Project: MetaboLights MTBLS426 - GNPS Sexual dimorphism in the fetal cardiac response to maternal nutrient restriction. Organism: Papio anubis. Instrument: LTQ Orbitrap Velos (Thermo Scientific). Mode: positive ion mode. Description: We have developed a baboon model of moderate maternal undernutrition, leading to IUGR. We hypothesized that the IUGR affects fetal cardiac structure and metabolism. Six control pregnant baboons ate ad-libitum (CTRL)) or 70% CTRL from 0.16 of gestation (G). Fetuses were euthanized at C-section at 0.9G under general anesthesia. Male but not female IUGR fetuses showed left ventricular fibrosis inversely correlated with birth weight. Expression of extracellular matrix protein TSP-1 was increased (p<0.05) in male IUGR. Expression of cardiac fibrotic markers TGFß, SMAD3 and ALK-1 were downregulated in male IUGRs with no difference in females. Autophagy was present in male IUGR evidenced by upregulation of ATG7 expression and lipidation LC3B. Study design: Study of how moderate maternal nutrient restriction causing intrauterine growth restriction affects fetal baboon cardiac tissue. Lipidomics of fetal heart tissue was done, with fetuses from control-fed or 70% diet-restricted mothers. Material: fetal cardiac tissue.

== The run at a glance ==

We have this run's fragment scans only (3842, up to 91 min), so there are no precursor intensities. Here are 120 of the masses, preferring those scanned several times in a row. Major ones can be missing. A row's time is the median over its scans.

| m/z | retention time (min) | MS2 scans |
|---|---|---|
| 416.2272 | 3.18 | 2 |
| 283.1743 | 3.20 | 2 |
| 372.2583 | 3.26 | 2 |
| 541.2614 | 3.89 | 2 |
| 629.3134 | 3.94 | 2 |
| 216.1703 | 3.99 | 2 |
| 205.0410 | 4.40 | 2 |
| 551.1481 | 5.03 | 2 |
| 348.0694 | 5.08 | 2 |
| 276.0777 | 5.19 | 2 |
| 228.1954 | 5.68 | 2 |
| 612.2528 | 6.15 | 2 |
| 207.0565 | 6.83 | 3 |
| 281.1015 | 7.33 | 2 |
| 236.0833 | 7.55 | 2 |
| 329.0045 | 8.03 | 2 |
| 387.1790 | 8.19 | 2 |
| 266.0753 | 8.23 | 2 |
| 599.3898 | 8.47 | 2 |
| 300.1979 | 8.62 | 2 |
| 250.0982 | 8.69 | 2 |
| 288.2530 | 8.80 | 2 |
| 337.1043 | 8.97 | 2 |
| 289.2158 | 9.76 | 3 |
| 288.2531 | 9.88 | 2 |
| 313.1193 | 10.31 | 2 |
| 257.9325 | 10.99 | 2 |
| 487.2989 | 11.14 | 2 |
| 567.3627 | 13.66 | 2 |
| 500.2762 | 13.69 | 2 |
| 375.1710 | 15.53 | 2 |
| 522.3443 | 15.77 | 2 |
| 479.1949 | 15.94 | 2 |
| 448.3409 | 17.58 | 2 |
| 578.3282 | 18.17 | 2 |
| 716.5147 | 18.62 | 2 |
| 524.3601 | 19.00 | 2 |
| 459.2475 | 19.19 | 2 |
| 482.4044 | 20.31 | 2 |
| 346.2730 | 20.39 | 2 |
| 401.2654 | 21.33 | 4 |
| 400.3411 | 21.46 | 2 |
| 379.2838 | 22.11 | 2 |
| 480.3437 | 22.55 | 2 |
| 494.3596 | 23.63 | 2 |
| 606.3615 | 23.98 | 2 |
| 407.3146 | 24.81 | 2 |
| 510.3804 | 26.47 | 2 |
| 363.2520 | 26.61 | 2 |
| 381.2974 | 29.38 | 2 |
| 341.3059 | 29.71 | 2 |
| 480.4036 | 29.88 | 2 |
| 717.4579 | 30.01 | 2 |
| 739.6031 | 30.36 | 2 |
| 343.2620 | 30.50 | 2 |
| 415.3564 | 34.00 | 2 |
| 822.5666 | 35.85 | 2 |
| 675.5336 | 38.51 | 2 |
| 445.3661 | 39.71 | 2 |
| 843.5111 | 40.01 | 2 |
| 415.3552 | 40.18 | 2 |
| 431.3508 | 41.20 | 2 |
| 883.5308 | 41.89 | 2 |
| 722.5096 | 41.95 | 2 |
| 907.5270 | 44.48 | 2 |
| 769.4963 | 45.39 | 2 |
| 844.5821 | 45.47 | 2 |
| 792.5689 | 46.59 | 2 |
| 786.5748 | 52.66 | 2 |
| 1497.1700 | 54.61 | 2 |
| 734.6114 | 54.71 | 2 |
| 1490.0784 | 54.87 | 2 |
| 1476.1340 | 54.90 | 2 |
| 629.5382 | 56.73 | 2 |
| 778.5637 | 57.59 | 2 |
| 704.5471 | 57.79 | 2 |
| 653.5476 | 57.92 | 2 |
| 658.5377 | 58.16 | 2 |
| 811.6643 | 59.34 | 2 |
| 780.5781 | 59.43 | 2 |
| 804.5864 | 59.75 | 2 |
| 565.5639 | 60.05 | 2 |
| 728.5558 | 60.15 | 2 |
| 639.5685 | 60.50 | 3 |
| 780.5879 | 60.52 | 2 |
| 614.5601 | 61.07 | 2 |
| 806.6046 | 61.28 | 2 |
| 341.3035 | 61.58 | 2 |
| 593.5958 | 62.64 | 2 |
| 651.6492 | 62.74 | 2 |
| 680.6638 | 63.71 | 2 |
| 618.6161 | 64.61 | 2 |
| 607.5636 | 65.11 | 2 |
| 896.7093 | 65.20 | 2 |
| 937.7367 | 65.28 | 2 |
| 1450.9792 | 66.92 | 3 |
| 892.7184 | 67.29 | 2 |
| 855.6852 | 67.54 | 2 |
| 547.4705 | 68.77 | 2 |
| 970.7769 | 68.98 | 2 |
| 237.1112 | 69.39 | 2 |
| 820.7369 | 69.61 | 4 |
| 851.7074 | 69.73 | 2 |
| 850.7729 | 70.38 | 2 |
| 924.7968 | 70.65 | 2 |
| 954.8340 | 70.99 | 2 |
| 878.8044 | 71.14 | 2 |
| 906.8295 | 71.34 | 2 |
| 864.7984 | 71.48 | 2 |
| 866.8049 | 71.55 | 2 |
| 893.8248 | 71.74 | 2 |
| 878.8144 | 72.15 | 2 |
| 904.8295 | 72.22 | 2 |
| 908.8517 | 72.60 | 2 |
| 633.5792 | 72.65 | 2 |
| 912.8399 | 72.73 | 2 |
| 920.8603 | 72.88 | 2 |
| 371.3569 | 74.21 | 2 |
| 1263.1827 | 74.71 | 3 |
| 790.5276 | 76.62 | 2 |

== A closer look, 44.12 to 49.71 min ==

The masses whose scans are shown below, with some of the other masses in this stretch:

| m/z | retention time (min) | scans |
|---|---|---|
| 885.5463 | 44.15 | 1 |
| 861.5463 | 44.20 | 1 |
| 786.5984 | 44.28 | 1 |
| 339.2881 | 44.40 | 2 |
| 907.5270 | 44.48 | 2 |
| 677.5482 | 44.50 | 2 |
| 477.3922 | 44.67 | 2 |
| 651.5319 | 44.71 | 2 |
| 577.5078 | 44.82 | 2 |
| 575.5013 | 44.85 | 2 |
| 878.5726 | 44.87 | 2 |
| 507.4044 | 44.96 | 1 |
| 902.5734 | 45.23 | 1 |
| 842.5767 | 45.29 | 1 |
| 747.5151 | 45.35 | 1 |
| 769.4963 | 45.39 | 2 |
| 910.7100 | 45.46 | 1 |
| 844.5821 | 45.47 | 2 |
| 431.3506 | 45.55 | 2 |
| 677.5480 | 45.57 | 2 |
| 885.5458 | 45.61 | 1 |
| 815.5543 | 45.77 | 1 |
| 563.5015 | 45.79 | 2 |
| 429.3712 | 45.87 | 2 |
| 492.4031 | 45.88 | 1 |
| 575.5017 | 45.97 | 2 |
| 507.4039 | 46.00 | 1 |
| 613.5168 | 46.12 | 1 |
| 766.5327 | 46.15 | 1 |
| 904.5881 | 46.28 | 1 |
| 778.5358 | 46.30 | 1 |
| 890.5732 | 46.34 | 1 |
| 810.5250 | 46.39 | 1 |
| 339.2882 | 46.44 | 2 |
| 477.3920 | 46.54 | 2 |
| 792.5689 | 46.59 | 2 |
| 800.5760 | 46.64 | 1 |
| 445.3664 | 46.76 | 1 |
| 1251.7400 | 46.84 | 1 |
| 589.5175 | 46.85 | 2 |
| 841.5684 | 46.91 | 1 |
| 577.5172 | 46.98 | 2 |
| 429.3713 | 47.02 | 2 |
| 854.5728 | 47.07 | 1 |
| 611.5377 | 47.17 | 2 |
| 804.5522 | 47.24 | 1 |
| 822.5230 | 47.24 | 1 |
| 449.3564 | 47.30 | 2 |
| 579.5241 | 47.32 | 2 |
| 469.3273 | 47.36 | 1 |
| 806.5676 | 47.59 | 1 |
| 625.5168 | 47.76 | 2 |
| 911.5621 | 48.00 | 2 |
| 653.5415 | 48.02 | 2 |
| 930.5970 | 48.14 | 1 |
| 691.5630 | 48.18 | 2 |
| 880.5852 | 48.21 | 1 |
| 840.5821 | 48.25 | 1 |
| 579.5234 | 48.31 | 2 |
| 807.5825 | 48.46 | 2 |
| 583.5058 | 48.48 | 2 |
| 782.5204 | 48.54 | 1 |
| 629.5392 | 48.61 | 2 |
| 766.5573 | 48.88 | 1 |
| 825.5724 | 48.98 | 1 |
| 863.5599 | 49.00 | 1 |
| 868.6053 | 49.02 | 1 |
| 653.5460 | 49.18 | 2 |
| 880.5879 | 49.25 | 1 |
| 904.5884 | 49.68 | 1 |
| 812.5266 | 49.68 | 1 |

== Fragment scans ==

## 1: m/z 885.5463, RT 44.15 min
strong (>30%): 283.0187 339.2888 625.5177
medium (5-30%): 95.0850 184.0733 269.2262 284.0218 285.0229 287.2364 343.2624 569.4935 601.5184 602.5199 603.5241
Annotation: Ion formula probably C47H82O13P+.
Fragment ions: 601.5184: C39H69O4+; 569.4935: C38H65O3+; 343.2624: C23H35O2+; 339.2888: C21H39O3+; 287.2364: C20H31O+; 269.2262: C20H29+; 95.0850: C7H11+

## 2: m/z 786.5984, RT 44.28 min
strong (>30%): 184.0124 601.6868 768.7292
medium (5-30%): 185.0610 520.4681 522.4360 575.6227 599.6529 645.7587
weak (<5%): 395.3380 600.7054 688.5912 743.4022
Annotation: A weak lead: PC 36:2, C44H85NO8P, [M]+. Some main peaks are unassigned, so the spectrum may be mixed.

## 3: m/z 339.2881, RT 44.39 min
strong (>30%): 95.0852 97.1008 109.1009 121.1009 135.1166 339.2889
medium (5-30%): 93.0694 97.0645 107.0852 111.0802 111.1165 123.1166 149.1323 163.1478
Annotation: The ion is C21H39O3+.
Fragment ions: 339.2889: C21H39O3+ precursor; 163.1478: C12H19+ loss of C9H20O3; 149.1323: C11H17+ loss of C10H22O3; 135.1166: C10H15+; 123.1166: C9H15+; 121.1009: C9H13+; 111.1165: C8H15+; 111.0802: C7H11O+; 109.1009: C8H13+; 107.0852: C8H11+; 97.1008: C7H13+; 97.0645: C6H9O+; 95.0852: C7H11+; 93.0694: C7H9+

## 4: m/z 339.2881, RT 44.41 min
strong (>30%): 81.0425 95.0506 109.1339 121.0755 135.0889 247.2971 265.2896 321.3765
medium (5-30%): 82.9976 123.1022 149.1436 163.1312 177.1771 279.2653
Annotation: Ion formula probably C21H39O3+. Some main peaks are unassigned, so the spectrum may be mixed.

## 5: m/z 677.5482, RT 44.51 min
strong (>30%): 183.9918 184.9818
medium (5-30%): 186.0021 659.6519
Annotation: Likely inorganic or metal-containing ion.

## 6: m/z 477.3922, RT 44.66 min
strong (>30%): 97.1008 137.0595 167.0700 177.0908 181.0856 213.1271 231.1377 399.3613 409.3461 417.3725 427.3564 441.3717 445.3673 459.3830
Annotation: The ion is C30H53O4+.
Fragment ions: 459.3830: C30H51O3+ loss of H2O; 445.3673: C29H49O3+ loss of CH4O; 441.3717: C30H49O2+ loss of 2 H2O; 427.3564: C29H47O2+; 417.3725: C28H49O2+ loss of C2H4O2; 409.3461: C29H45O+; 399.3613: C28H47O+ loss of C2H6O3; 231.1377: C15H19O2+; 213.1271: C15H17O+; 181.0856: C10H13O3+; 177.0908: C11H13O2+; 167.0700: C9H11O3+; 137.0595: C8H9O2+; 97.1008: C7H13+

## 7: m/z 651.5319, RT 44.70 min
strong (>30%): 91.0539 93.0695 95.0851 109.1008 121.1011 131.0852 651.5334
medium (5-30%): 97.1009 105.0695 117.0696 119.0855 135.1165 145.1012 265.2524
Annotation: Likely formula C43H72O5 ([M+H-H2O]+, ion C43H71O4+). Likely class: Glycerolipids.
Fragment ions: 651.5334: C43H71O4+ precursor; 265.2524: C18H33O+; 145.1012: C11H13+; 135.1165: C10H15+; 131.0852: C10H11+; 121.1011: C9H13+; 119.0855: C9H11+; 117.0696: C9H9+; 109.1008: C8H13+; 105.0695: C8H9+; 97.1009: C7H13+; 95.0851: C7H11+; 93.0695: C7H9+; 91.0539: C7H7+

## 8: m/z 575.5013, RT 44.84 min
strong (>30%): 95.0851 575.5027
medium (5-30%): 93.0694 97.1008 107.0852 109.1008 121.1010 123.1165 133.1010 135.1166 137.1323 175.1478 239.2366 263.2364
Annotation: The ion is C37H67O4+. Likely class: Glycerolipids.
Fragment ions: 575.5027: C37H67O4+ precursor; 263.2364: C18H31O+; 239.2366: C16H31O+; 175.1478: C13H19+; 137.1323: C10H17+; 135.1166: C10H15+; 133.1010: C10H13+; 123.1165: C9H15+; 121.1010: C9H13+; 109.1008: C8H13+; 107.0852: C8H11+; 97.1008: C7H13+; 95.0851: C7H11+; 93.0694: C7H9+

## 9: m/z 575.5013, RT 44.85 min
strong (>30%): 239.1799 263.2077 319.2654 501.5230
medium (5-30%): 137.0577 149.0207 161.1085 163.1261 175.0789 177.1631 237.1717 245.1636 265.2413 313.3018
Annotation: The ion is C37H67O4+. A better scan would help confirm this. Some main peaks are unassigned, so the spectrum may be mixed.

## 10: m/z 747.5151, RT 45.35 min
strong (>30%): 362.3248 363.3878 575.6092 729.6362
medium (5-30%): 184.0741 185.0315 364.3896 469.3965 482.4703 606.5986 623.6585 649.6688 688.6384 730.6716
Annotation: Ion formula probably C40H76O10P+. Another ion of the same compound would help confirm this. Some main peaks are unassigned, so the spectrum may be mixed.

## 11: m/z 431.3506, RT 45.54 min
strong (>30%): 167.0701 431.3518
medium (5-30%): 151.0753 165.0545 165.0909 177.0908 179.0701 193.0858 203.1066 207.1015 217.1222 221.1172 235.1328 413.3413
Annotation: The ion is C28H47O3+.
Fragment ions: 431.3518: C28H47O3+ precursor; 413.3413: C28H45O2+ loss of H2O; 235.1328: C14H19O3+ loss of C14H28; 221.1172: C13H17O3+; 217.1222: C14H17O2+; 207.1015: C12H15O3+; 203.1066: C13H15O2+; 193.0858: C11H13O3+; 179.0701: C10H11O3+; 177.0908: C11H13O2+; 167.0701: C9H11O3+; 165.0909: C10H13O2+; 165.0545: C9H9O3+; 151.0753: C9H11O2+

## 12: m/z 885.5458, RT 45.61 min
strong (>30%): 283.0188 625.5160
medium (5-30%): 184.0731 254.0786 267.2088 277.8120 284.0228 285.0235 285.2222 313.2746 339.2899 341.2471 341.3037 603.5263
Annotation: The ion is C47H82O13P+. Likely class: Glycerophospholipids.
Fragment ions: 341.3037: C21H41O3+; 341.2471: C23H33O2+; 339.2899: C21H39O3+; 313.2746: C19H37O3+; 285.2222: C20H29O+

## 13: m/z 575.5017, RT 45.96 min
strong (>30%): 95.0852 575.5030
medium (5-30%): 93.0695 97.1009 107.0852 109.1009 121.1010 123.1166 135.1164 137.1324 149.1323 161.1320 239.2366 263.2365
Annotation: The ion is C37H67O4+. Likely class: Glycerolipids.
Fragment ions: 575.5030: C37H67O4+ precursor; 263.2365: C18H31O+; 239.2366: C16H31O+; 161.1320: C12H17+; 149.1323: C11H17+; 137.1324: C10H17+; 135.1164: C10H15+; 123.1166: C9H15+; 121.1010: C9H13+; 109.1009: C8H13+; 107.0852: C8H11+; 97.1009: C7H13+; 95.0852: C7H11+; 93.0695: C7H9+

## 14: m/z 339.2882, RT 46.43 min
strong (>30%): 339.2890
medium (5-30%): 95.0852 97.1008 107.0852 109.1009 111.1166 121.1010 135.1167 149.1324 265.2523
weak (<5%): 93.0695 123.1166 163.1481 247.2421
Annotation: The ion is C21H39O3+.
Fragment ions: 339.2890: C21H39O3+ precursor; 265.2523: C18H33O+ loss of C3H6O2; 247.2421: C18H31+ loss of C3H8O3; 163.1481: C12H19+ loss of C9H20O3; 149.1324: C11H17+ loss of C10H22O3; 135.1167: C10H15+; 123.1166: C9H15+; 121.1010: C9H13+; 111.1166: C8H15+; 109.1009: C8H13+; 107.0852: C8H11+; 97.1008: C7H13+; 95.0852: C7H11+; 93.0695: C7H9+

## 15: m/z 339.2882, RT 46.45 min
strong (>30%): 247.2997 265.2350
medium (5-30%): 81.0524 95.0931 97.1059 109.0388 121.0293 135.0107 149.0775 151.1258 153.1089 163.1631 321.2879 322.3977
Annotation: The ion is C21H39O3+. A better scan would help confirm this. Some main peaks are unassigned, so the spectrum may be mixed.

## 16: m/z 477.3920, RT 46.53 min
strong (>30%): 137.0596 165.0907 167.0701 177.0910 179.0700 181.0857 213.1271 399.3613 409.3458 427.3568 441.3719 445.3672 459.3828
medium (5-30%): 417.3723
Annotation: The ion is C30H53O4+.
Fragment ions: 459.3828: C30H51O3+ loss of H2O; 445.3672: C29H49O3+ loss of CH4O; 441.3719: C30H49O2+ loss of 2 H2O; 427.3568: C29H47O2+; 417.3723: C28H49O2+ loss of C2H4O2; 409.3458: C29H45O+; 399.3613: C28H47O+ loss of C2H6O3; 213.1271: C15H17O+; 181.0857: C10H13O3+; 179.0700: C10H11O3+; 177.0910: C11H13O2+; 167.0701: C9H11O3+; 165.0907: C10H13O2+; 137.0596: C8H9O2+

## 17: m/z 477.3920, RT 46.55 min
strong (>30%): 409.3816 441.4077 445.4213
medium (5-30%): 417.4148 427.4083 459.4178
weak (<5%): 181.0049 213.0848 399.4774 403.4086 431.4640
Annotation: The ion is C30H53O4+. A better scan would help confirm this. Some main peaks are unassigned, so the spectrum may be mixed.

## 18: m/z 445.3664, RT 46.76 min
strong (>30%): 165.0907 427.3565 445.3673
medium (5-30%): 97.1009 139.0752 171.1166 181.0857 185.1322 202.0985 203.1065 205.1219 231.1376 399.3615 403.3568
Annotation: The ion is C29H49O3+.
Fragment ions: 445.3673: C29H49O3+ precursor; 427.3565: C29H47O2+ loss of H2O; 403.3568: C27H47O2+ loss of C2H2O; 399.3615: C28H47O+ loss of CH2O2; 231.1376: C15H19O2+; 205.1219: C13H17O2+; 203.1065: C13H15O2+; 202.0985: C13H14O2+•; 185.1322: C14H17+; 181.0857: C10H13O3+; 171.1166: C13H15+; 165.0907: C10H13O2+; 139.0752: C8H11O2+; 97.1009: C7H13+

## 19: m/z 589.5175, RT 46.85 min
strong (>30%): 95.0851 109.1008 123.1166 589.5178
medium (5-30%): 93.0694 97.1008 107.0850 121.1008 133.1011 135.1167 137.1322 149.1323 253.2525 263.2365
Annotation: The ion is C38H69O4+. Likely class: Glycerolipids.
Fragment ions: 589.5178: C38H69O4+ precursor; 263.2365: C18H31O+; 253.2525: C17H33O+; 149.1323: C11H17+; 137.1322: C10H17+; 135.1167: C10H15+; 133.1011: C10H13+; 123.1166: C9H15+; 121.1008: C9H13+; 109.1008: C8H13+; 107.0850: C8H11+; 97.1008: C7H13+; 95.0851: C7H11+; 93.0694: C7H9+

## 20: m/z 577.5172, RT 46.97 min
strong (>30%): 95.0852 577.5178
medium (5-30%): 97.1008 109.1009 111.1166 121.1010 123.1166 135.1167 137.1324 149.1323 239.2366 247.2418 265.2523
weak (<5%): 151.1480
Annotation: The ion is C37H69O4+. Likely class: Glycerolipids.
Fragment ions: 577.5178: C37H69O4+ precursor; 265.2523: C18H33O+; 247.2418: C18H31+; 239.2366: C16H31O+; 151.1480: C11H19+; 149.1323: C11H17+; 137.1324: C10H17+; 135.1167: C10H15+; 123.1166: C9H15+; 121.1010: C9H13+; 111.1166: C8H15+; 109.1009: C8H13+; 97.1008: C7H13+; 95.0852: C7H11+

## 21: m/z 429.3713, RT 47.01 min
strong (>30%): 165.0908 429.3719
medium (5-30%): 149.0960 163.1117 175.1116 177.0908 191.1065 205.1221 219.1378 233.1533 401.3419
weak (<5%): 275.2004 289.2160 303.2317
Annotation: The ion is C29H49O2+. Likely class: Prenol lipids.
Fragment ions: 429.3719: C29H49O2+ precursor; 401.3419: C27H45O2+ loss of C2H4; 303.2317: C20H31O2+ loss of C9H18; 289.2160: C19H29O2+ loss of C10H20; 275.2004: C18H27O2+ loss of C11H22; 233.1533: C15H21O2+ loss of C14H28; 219.1378: C14H19O2+; 205.1221: C13H17O2+; 191.1065: C12H15O2+; 177.0908: C11H13O2+; 175.1116: C12H15O+; 165.0908: C10H13O2+; 163.1117: C11H15O+; 149.0960: C10H13O+

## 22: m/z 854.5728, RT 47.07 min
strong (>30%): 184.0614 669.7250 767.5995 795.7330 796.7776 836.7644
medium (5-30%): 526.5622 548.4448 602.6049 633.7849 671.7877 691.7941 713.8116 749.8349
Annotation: Ion formula probably C43H85NO13P+. Another ion of the same compound would help confirm this. Some main peaks are unassigned, so the spectrum may be mixed.

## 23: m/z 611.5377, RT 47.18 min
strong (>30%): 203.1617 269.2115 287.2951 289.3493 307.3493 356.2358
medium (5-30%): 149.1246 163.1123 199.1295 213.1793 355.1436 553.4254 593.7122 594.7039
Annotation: Small ions: 163.1123 C11H15O+. Formula: undetermined. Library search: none.

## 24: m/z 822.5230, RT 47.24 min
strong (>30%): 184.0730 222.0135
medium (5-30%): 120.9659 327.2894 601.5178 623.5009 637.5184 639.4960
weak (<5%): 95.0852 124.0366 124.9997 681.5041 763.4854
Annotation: Likely formula C45H76NO10P ([M+H]+, ion C45H77NO10P+). Likely class: Glycerophospholipids.
Fragment ions: 601.5178: C39H69O4+; 327.2894: C20H39O3+; 184.0730: C5H15NO4P+

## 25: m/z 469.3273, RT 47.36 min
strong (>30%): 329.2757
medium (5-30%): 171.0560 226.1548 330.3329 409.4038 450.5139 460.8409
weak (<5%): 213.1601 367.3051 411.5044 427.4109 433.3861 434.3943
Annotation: Ion formula probably C28H46NaO4+. Another ion of the same compound would help confirm this.

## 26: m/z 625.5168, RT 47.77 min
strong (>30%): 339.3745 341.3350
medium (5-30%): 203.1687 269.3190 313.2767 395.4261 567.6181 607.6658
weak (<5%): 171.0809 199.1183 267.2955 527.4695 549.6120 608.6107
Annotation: Ion formula probably C41H69O4+. A better scan would help confirm this. Some main peaks are unassigned, so the spectrum may be mixed.

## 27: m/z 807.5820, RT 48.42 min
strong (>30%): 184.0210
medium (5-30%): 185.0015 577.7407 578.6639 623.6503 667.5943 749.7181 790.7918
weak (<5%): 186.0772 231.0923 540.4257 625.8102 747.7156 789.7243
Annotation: Ion formula probably C42H84N2O10P+. Another ion of the same compound would help confirm this.

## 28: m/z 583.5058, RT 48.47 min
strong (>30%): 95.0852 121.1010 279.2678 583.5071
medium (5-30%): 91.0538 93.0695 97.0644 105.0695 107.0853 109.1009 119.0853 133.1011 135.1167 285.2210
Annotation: Ion formula probably C39H67O3+.
Fragment ions: 583.5071: C39H67O3+ precursor; 285.2210: C20H29O+; 279.2678: C19H35O+; 135.1167: C10H15+; 133.1011: C10H13+; 121.1010: C9H13+; 119.0853: C9H11+; 109.1009: C8H13+; 107.0853: C8H11+; 105.0695: C8H9+; 97.0644: C6H9O+; 95.0852: C7H11+; 93.0695: C7H9+; 91.0538: C7H7+

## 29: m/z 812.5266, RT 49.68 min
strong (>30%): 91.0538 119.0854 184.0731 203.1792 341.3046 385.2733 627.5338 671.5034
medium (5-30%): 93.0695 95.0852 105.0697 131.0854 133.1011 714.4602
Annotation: Small ions: 133.1011 C10H13+, 131.0854 C10H11+, 119.0854 C9H11+, 105.0697 C8H9+, 95.0852 C7H11+, 93.0695 C7H9+, 91.0538 C7H7+. Formula: undetermined. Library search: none.

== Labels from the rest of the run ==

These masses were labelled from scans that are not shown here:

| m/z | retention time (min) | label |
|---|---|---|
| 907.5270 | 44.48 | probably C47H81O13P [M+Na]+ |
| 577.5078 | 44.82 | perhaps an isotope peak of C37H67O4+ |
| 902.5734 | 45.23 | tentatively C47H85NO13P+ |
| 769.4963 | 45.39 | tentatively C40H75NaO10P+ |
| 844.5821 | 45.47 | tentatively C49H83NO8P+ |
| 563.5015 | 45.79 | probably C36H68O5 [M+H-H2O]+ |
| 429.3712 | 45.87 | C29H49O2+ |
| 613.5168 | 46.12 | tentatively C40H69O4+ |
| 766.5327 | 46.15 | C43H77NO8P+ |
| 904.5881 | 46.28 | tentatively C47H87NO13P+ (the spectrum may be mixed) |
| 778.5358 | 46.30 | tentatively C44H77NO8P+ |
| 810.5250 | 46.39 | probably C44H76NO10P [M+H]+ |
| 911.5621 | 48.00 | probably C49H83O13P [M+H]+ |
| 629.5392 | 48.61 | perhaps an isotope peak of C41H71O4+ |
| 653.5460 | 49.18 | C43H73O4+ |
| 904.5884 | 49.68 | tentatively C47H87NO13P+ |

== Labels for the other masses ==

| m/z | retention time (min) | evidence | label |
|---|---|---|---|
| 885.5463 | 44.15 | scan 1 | tentatively C47H82O13P+ |
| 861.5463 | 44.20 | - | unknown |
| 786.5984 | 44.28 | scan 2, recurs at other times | tentatively PC 36:2, C44H85NO8P [M]+ (the spectrum may be mixed) (perhaps background, or a peak's tail) |
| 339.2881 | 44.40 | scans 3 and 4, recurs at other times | C21H39O3+ (perhaps background, or a peak's tail) |
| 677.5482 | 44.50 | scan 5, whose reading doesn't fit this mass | unknown |
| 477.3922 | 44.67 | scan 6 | C30H53O4+ |
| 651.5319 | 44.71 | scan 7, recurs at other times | probably C43H72O5 [M+H-H2O]+ (perhaps background, or a peak's tail) |
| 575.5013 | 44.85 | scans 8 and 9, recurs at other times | C37H67O4+ (perhaps background, or a peak's tail) |
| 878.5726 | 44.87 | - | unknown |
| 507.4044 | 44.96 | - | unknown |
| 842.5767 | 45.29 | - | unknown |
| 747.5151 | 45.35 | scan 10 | tentatively C40H76O10P+ (the spectrum may be mixed) |
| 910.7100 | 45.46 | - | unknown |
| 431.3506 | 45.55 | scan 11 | C28H47O3+ |
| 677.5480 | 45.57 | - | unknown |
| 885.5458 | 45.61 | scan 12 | C47H82O13P+ |
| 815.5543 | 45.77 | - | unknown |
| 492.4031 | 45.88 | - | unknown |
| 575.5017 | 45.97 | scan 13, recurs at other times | C37H67O4+ (perhaps background, or a peak's tail) |
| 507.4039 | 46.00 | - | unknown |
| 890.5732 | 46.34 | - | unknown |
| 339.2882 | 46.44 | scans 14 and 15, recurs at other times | C21H39O3+ (perhaps background, or a peak's tail) |
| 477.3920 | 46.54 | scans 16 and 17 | C30H53O4+ |
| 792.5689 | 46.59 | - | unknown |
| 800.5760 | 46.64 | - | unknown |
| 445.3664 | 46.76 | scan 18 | C29H49O3+ |
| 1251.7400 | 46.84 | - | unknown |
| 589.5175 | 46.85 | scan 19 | C38H69O4+ |
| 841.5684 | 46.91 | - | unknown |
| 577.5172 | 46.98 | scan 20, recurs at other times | C37H69O4+ (perhaps background, or a peak's tail) |
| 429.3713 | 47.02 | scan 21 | C29H49O2+ |
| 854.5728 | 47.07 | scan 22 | tentatively C43H85NO13P+ (the spectrum may be mixed) |
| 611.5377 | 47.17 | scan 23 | unknown |
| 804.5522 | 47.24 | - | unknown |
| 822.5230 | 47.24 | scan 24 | probably C45H76NO10P [M+H]+ |
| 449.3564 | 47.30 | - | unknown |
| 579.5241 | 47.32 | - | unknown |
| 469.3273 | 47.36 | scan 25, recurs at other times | tentatively C28H46NaO4+ (perhaps background, or a peak's tail) |
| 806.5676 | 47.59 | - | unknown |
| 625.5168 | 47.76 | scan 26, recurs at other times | tentatively C41H69O4+ (the spectrum may be mixed) (perhaps background, or a peak's tail) |
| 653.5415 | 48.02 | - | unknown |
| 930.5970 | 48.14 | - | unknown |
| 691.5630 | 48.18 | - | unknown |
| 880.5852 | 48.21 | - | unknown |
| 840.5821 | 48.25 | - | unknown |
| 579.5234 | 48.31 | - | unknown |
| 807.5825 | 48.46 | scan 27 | tentatively C42H84N2O10P+ |
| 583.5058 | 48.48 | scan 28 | tentatively C39H67O3+ |
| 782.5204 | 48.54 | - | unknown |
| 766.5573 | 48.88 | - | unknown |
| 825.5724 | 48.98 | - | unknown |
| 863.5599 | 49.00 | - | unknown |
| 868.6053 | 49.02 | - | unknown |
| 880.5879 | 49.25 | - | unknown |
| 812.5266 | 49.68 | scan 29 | unknown |